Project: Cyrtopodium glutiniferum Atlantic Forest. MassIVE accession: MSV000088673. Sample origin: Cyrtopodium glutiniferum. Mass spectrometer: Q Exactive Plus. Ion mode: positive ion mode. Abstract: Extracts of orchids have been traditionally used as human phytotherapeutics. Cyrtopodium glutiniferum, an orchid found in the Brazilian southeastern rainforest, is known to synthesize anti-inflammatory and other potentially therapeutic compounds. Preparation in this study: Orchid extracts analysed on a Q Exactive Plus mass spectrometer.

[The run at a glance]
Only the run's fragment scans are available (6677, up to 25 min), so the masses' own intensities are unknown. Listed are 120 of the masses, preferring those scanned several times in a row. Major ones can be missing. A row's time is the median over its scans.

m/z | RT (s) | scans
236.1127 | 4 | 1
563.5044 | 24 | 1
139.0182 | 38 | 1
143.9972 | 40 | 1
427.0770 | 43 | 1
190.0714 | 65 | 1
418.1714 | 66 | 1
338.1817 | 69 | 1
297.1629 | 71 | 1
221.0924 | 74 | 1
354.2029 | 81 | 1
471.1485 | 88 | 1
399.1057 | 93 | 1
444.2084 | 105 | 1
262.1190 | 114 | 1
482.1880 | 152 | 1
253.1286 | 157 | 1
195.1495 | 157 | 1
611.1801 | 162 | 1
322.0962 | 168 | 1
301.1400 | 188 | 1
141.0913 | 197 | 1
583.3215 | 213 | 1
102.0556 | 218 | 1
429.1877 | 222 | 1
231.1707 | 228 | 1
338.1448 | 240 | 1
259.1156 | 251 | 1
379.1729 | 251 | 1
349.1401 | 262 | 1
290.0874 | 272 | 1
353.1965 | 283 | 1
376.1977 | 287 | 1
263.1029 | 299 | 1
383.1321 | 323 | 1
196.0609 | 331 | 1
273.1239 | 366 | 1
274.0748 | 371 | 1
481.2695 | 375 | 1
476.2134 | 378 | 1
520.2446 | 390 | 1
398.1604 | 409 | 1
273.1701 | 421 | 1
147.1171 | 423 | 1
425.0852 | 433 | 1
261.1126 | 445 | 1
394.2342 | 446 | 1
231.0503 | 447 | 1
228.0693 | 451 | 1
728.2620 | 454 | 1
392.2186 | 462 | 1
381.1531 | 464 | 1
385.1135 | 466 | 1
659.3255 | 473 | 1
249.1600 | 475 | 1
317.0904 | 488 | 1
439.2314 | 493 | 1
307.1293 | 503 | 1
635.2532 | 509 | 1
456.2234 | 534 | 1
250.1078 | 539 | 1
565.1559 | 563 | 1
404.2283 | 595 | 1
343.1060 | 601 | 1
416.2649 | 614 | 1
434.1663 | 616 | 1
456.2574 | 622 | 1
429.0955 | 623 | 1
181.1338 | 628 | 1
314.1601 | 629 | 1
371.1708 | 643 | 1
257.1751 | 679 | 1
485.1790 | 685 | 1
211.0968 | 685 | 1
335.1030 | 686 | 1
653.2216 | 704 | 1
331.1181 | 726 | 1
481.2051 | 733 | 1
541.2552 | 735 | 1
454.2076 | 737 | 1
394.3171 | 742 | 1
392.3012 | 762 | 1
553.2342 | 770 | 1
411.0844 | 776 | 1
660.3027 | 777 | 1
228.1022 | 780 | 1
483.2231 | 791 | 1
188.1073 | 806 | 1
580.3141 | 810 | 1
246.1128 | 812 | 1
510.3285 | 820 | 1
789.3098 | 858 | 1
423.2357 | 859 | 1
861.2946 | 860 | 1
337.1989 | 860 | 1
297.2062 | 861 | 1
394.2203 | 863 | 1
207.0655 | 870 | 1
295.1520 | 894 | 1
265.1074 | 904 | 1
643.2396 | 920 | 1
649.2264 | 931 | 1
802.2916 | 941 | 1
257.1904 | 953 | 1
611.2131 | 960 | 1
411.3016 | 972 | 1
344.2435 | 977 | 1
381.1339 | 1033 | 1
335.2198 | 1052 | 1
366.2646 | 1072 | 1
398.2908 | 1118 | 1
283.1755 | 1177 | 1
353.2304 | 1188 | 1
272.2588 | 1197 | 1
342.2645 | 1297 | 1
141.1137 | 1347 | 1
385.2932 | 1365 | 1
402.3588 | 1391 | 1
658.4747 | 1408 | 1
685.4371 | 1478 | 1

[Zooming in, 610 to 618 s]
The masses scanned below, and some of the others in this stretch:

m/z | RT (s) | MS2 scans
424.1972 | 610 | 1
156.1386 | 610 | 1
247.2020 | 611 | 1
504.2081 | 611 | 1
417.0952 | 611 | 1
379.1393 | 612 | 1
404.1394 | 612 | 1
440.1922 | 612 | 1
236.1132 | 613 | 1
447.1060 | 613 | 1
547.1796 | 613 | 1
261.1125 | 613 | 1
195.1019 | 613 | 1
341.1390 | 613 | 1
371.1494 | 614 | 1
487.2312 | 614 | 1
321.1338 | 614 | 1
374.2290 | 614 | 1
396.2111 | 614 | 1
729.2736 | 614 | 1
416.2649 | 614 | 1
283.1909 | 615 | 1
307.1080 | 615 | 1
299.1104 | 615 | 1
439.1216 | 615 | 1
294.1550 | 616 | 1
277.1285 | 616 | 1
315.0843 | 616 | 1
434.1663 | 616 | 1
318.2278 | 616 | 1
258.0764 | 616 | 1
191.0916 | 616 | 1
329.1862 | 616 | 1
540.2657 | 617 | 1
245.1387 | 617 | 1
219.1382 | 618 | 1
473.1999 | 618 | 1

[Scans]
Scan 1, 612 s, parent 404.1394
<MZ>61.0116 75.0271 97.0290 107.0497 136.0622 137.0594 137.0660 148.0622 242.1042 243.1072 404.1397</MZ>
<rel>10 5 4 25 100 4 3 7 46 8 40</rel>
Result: Ranked ion formulas (unconfirmed): C18H22N5O4S+, score 0.59. Top candidate: [M+H]+ of C18H21N5O4S. Under C18H22N5O4S+: peaks explained: 242.1042 C12H12N5O+, 107.0497 C7H7O+, 75.0271 C3H7S+, 61.0116 C2H5S+. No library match.

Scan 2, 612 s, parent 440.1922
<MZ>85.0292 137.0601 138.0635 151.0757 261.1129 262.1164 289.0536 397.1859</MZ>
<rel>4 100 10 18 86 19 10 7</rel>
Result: Tentatively COc1cc(CCc2cc(O)cc(OC3OC(CO)C(O)C(O)C3O)c2)ccc1O or a related isomer (C21H26O9, [M+NH4]+).
Annotated peaks:
  261.1129: C15H17O4+
  151.0757: C9H11O2+
  137.0601: C8H9O2+
  85.0292: C4H5O2+

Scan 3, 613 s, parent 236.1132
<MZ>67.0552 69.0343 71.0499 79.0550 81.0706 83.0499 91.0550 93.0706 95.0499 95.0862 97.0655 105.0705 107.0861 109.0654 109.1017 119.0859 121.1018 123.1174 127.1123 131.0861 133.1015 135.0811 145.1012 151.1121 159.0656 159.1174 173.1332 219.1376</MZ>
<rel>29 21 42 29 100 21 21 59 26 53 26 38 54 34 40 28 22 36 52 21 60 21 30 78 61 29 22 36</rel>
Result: Ion formula probably C9H18NO6+. This spectrum alone may not be enough to confirm it.
Possible structures for C9H14O6 [M+NH4]+ (probability):
  triacetin, CC(=O)OCC(COC(C)=O)OC(C)=O (37%)
  1,1-diacetyloxypropan-2-yl acetate, CC(=O)OC(C)C(OC(C)=O)OC(C)=O (8%)
  none of these (55%)
Annotated peaks:
  159.0656: C7H11O4+ loss of C2H7NO2
  127.1123: C8H15O+
  109.1017: C8H13+
  109.0654: C7H9O+
  107.0861: C8H11+
  105.0705: C8H9+
  97.0655: C6H9O+
  95.0862: C7H11+
  95.0499: C6H7O+
  93.0706: C7H9+
  91.0550: C7H7+
  83.0499: C5H7O+
  81.0706: C6H9+
  79.0550: C6H7+
  71.0499: C4H7O+
  69.0343: C4H5O+
  67.0552: C5H7+

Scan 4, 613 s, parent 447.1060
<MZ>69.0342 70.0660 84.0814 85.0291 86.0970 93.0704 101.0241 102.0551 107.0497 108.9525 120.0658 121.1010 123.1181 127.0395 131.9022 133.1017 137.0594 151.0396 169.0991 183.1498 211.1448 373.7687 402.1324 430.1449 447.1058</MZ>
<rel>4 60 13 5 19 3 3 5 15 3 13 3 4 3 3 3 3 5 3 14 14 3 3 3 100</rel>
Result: Fragments with one fitting formula: 133.1017 C10H13+, 127.0395 C6H7O3+, 120.0658 C4H10NO3+, 107.0497 C7H7O+, 102.0551 C4H8NO2+, 101.0241 C4H5O3+, 86.0970 C5H12N+, 85.0291 C4H5O2+, 84.0814 C5H10N+, 70.0660 C4H8N+, 69.0342 C4H5O+. No formula scored well. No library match.

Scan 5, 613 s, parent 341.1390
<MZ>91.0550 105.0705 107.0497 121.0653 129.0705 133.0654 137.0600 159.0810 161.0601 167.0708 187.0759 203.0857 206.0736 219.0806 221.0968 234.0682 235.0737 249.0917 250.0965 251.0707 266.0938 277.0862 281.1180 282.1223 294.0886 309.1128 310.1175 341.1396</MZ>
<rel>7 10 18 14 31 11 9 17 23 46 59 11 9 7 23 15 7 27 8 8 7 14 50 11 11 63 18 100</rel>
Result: Ion formula C20H21O5+; adduct and structure open.
Annotated peaks:
  341.1396: C20H21O5+ (precursor)
  281.1180: C18H17O3+ loss of C2H4O2
  251.0707: C16H11O3+ loss of C4H10O2
  249.0917: C17H13O2+ loss of C3H8O3
  234.0682: C16H10O2+•
  221.0968: C16H13O+
  206.0736: C15H10O+•
  203.0857: C16H11+
  187.0759: C12H11O2+
  167.0708: C9H11O3+
  161.0601: C10H9O2+
  159.0810: C11H11O+
  137.0600: C8H9O2+
  133.0654: C9H9O+
  129.0705: C10H9+
  121.0653: C8H9O+
  107.0497: C7H7O+
  105.0705: C8H9+
  91.0550: C7H7+

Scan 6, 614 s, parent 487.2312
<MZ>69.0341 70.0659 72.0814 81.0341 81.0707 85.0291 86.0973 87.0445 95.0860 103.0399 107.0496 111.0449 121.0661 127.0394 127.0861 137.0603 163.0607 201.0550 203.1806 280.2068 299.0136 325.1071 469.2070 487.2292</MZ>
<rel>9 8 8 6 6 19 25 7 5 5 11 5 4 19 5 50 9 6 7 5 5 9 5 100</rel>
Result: Fragments with one fitting formula: 127.0394 C6H7O3+, 111.0449 C6H7O2+, 107.0496 C7H7O+, 103.0399 C4H7O3+, 95.0860 C7H11+, 87.0445 C4H7O2+, 86.0973 C5H12N+, 85.0291 C4H5O2+, 81.0707 C6H9+, 81.0341 C5H5O+, 72.0814 C4H10N+, 70.0659 C4H8N+, 69.0341 C4H5O+. No formula scored well. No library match.

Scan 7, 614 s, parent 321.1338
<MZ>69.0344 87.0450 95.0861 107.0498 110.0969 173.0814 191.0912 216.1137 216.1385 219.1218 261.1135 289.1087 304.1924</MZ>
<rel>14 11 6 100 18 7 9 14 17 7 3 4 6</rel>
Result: C17H21O6+; most likely C17H20O6 as [M+H]+. No structure assigned.
Annotated peaks:
  173.0814: C8H13O4+
  107.0498: C7H7O+
  95.0861: C7H11+
  87.0450: C4H7O2+
  69.0344: C4H5O+

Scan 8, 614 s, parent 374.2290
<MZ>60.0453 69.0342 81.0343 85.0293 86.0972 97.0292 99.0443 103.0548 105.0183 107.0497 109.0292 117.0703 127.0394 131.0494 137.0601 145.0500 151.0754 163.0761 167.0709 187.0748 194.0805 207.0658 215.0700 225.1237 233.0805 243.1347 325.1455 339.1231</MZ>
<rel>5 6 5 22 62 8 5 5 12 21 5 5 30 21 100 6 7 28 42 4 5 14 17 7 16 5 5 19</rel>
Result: Fragments with one fitting formula: 131.0494 C9H7O+, 127.0394 C6H7O3+, 117.0703 C9H9+, 107.0497 C7H7O+, 105.0183 C3H5O4+, 103.0548 C8H7+, 99.0443 C5H7O2+, 97.0292 C5H5O2+, 86.0972 C5H12N+, 85.0293 C4H5O2+, 81.0343 C5H5O+, 69.0342 C4H5O+. Ranked ion formulas (unconfirmed): C17H32N3O6+, score 0.38. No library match.

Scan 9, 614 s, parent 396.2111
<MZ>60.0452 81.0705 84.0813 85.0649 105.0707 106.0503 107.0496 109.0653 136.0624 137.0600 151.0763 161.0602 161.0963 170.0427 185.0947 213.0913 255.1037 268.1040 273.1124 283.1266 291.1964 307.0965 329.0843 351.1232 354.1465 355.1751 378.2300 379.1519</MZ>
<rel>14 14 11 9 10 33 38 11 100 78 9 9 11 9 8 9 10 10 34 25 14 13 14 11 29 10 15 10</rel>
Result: Fragments with one fitting formula: 151.0763 C9H11O2+, 136.0624 C5H6N5+, 109.0653 C7H9O+, 107.0496 C7H7O+, 106.0503 C3H8NO3+, 105.0707 C8H9+, 85.0649 C5H9O+, 84.0813 C5H10N+, 81.0705 C6H9+, 60.0452 C2H6NO+. No formula scored well. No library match.

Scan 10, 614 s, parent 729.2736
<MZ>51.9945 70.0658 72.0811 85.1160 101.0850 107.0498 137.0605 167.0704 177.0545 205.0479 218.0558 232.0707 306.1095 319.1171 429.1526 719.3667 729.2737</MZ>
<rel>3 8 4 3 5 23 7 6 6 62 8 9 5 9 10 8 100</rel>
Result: Fragments with one fitting formula: 137.0605 C8H9O2+, 107.0498 C7H7O+, 72.0811 C4H10N+, 70.0658 C4H8N+. No formula scored well. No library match.

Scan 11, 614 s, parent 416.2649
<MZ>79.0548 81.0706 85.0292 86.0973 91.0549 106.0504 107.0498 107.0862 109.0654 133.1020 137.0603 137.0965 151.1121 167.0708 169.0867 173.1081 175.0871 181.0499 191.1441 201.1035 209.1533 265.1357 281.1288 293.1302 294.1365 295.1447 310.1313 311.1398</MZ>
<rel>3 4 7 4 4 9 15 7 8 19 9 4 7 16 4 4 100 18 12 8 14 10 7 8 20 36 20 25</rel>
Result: Ion formula probably C21H38NO7+. This ion alone may not settle the call. Much of the strong signal is not assigned to this ion.

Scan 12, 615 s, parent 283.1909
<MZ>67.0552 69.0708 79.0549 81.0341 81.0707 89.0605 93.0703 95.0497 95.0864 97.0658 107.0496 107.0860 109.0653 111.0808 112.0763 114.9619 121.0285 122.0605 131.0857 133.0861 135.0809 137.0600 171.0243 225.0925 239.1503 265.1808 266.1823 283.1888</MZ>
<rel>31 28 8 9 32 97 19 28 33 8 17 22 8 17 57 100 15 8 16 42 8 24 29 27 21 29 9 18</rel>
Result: C16H27O4+; most likely C16H26O4 as [M+H]+. No structure assigned.
Annotated peaks:
  283.1888: C16H27O4+ (precursor)
  265.1808: C16H25O3+ loss of H2O
  137.0600: C8H9O2+
  135.0809: C9H11O+
  131.0857: C10H11+
  121.0285: C7H5O2+
  111.0808: C7H11O+
  109.0653: C7H9O+
  107.0860: C8H11+
  107.0496: C7H7O+
  97.0658: C6H9O+
  95.0864: C7H11+
  95.0497: C6H7O+
  93.0703: C7H9+
  81.0707: C6H9+
  81.0341: C5H5O+
  79.0549: C6H7+
  69.0708: C5H9+
  67.0552: C5H7+

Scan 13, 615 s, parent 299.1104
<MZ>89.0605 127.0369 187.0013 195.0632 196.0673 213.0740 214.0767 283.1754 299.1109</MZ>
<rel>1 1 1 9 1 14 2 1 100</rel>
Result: Likely 3R-[3R-(3R-Hydroxybutyryloxy)-butyryloxy)buteric acid, CC(O)CC(=O)OC(C)CC(=O)OC(C)CC(=O)O (C12H20O7, [M+Na]+).
Possible structures for C12H20O7 [M+Na]+ (probability):
  3R-[3R-(3R-Hydroxybutyryloxy)-butyryloxy)buteric acid, CC(O)CC(=O)OC(C)CC(=O)OC(C)CC(=O)O (70%)
  none of these (30%)
Annotated peaks:
  299.1109: C12H20NaO7+ (precursor)
  213.0740: C8H14NaO5+ loss of C4H6O2
  195.0632: C8H12NaO4+
  127.0369: C4H8NaO3+
  89.0605: C4H9O2+

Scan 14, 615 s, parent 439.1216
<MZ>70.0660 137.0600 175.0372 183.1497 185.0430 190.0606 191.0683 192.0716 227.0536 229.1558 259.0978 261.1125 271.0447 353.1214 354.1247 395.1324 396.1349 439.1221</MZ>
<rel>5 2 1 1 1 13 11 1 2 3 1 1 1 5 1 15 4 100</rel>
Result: Neutral losses: CO2 to 395.1324, C3H2O3 to 353.1214. Fragments with one fitting formula: 70.0660 C4H8N+. No formula scored well. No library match.

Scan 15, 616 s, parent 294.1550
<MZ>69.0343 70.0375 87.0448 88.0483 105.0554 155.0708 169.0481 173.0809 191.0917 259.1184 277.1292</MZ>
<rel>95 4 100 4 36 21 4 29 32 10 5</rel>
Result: Elutes with scan 13, and together they fit one molecule, C12H20O7, as [M+Na]+ there and [M+NH4]+ here. Likely 3R-[3R-(3R-Hydroxybutyryloxy)-butyryloxy)buteric acid, CC(O)CC(=O)OC(C)CC(=O)OC(C)CC(=O)O (C12H20O7, [M+NH4]+).
Possible structures for C12H20O7 [M+NH4]+ (probability):
  3R-[3R-(3R-Hydroxybutyryloxy)-butyryloxy)buteric acid, CC(O)CC(=O)OC(C)CC(=O)OC(C)CC(=O)O (71%)
  2-[3-(4-hydroxybutanoyloxy)butanoyloxy]butanoic acid, CCC(OC(=O)CC(C)OC(=O)CCCO)C(=O)O (4%)
  none of these (25%)
Annotated peaks:
  277.1292: C12H21O7+ loss of NH3
  259.1184: C12H19O6+ loss of H2O + NH3
  191.0917: C8H15O5+
  173.0809: C8H13O4+
  155.0708: C8H11O3+
  105.0554: C4H9O3+
  87.0448: C4H7O2+
  69.0343: C4H5O+

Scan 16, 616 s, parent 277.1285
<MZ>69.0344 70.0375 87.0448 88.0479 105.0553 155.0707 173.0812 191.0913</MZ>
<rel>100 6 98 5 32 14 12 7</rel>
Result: Comes out with scan 13, and the two masses fit one molecule, C12H20O7, as [M+Na]+ there and [M+H]+ here. Likely 3R-[3R-(3R-Hydroxybutyryloxy)-butyryloxy)buteric acid, CC(O)CC(=O)OC(C)CC(=O)OC(C)CC(=O)O (C12H20O7, [M+H]+).
Possible structures for C12H20O7 [M+H]+ (probability):
  3R-[3R-(3R-Hydroxybutyryloxy)-butyryloxy)buteric acid, CC(O)CC(=O)OC(C)CC(=O)OC(C)CC(=O)O (76%)
  none of these (24%)
Annotated peaks:
  173.0812: C8H13O4+
  155.0707: C8H11O3+
  105.0553: C4H9O3+
  87.0448: C4H7O2+
  69.0344: C4H5O+

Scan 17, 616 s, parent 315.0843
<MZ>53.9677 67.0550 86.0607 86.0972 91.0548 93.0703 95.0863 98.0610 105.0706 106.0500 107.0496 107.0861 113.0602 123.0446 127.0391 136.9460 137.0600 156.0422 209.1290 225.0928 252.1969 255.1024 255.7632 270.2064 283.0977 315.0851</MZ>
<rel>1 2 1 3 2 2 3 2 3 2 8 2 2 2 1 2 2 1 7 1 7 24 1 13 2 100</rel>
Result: Comes out with scan 13, and the two masses fit one molecule, C12H20O7, as [M+Na]+ there and [M+K]+ here. From this scan alone: Fragments with one fitting formula: 123.0446 C7H7O2+, 113.0602 C6H9O2+, 107.0861 C8H11+, 107.0496 C7H7O+, 106.0500 C3H8NO3+, 105.0706 C8H9+, 98.0610 C5H8NO+, 95.0863 C7H11+, 93.0703 C7H9+, 91.0548 C7H7+, 86.0972 C5H12N+, 86.0607 C4H8NO+, 67.0550 C5H7+. No formula scored well. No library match.

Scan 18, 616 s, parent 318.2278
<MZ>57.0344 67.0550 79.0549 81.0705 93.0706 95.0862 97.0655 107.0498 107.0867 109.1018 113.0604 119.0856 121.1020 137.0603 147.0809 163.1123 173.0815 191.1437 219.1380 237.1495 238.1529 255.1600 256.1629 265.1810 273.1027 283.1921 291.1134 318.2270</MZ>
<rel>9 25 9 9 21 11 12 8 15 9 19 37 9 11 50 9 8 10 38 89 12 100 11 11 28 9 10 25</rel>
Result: C16H32NO5+; most likely C16H28O5 as [M+NH4]+. No structure assigned.
Annotated peaks:
  318.2270: C16H32NO5+ (precursor)
  283.1921: C16H27O4+ loss of H2O + NH3
  265.1810: C16H25O3+ loss of 2 H2O + NH3
  255.1600: C14H23O4+
  237.1495: C14H21O3+
  191.1437: C13H19O+
  173.0815: C8H13O4+
  163.1123: C11H15O+
  147.0809: C10H11O+
  137.0603: C8H9O2+
  121.1020: C9H13+
  119.0856: C9H11+
  113.0604: C6H9O2+
  109.1018: C8H13+
  107.0867: C8H11+
  107.0498: C7H7O+
  97.0655: C6H9O+
  95.0862: C7H11+
  93.0706: C7H9+
  81.0705: C6H9+
  79.0549: C6H7+
  67.0550: C5H7+
  57.0344: C3H5O+

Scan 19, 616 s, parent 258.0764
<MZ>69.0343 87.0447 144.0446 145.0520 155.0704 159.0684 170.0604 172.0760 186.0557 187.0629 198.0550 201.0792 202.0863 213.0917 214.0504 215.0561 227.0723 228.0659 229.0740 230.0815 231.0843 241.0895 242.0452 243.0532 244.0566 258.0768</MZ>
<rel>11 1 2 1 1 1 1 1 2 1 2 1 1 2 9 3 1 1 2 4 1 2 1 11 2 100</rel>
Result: C14H12NO4+; most likely C14H11NO4 as [M+H]+. No structure assigned.
Possible structures for C14H11NO4 [M+H]+ (probability):
  2,3-dimethoxy-9H-carbazole-1,4-dione, COC1=C(OC)C(=O)c2c([nH]c3ccccc23)C1=O (23%)
  4-Demethoxymichigazone, COc1cc2nc3cc(CO)ccc3oc-2cc1=O (10%)
  7-hydroxy-3-methoxy-6-methyl-9H-carbazole-1,4-dione, COC1=CC(=O)c2[nH]c3cc(O)c(C)cc3c2C1=O (3%)
  none of these (64%)
Annotated peaks:
  258.0768: C14H12NO4+ (precursor)
  243.0532: C13H9NO4+•
  242.0452: C13H8NO4+ loss of CH4
  230.0815: C13H12NO3+ loss of CO
  229.0740: C13H11NO3+•
  228.0659: C13H10NO3+ loss of CH2O
  214.0504: C12H8NO3+ loss of C2H4O
  201.0792: C12H11NO2+•
  186.0557: C11H8NO2+ loss of C3H4O2
  172.0760: C11H10NO+ loss of C3H2O3
  170.0604: C11H8NO+ loss of C3H4O3
  144.0446: C9H6NO+
  87.0447: C4H7O2+
  69.0343: C4H5O+

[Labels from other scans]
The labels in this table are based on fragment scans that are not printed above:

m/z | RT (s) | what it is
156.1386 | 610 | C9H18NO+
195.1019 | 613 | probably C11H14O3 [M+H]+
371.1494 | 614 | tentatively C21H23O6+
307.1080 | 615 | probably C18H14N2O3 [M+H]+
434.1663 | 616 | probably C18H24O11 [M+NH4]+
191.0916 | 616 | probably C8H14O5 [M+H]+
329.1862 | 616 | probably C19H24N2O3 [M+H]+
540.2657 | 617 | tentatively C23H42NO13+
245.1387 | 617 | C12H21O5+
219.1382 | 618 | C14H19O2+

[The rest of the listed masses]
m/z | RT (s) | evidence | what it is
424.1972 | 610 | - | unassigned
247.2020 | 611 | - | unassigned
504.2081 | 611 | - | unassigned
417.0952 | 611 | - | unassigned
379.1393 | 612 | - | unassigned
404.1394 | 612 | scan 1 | unassigned
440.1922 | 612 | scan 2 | tentatively COc1cc(CCc2cc(O)cc(OC3OC(CO)C(O)C(O)C3O)c2)ccc1O or an isomer, C21H26O9 [M+NH4]+
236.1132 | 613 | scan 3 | tentatively C9H18NO6+
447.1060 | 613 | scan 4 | unassigned
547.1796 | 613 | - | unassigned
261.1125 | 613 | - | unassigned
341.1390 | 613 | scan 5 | C20H21O5+
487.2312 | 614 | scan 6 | unassigned
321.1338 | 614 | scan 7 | probably C17H20O6 [M+H]+
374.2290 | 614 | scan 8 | unassigned
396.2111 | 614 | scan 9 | unassigned
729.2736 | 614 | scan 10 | unassigned
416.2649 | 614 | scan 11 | tentatively C21H38NO7+ (the spectrum may be mixed)
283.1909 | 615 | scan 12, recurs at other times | probably C16H26O4 [M+H]+ (perhaps background, or a peak's tail)
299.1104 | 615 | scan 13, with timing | probably [M+Na]+ of the molecule that gives 277.1285 (C12H20O7)
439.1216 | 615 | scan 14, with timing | probably [M+Na]+ of the molecule that gives 434.1663 (C18H24O11)
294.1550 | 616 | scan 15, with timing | probably [M+NH4]+ of the molecule that gives 277.1285 (C12H20O7)
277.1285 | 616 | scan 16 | likely 3R-[3R-(3R-Hydroxybutyryloxy)-butyryloxy)buteric acid, C12H20O7 [M+H]+
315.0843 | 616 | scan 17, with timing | probably [M+K]+ of the molecule that gives 277.1285 (C12H20O7)
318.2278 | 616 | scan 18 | probably C16H28O5 [M+NH4]+
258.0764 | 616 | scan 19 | probably C14H11NO4 [M+H]+
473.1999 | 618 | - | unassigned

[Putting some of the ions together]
- At 616 s, 4 masses probably come from one molecule, likely 3R-[3R-(3R-Hydroxybutyryloxy)-butyryloxy)buteric acid (C12H20O7): 277.1285 [M+H]+, 299.1104 [M+Na]+, 294.1550 [M+NH4]+ and 315.0843 [M+K]+.
- At 616 s, 2 masses probably come from one molecule, C18H24O11: 434.1663 [M+NH4]+ and 439.1216 [M+Na]+.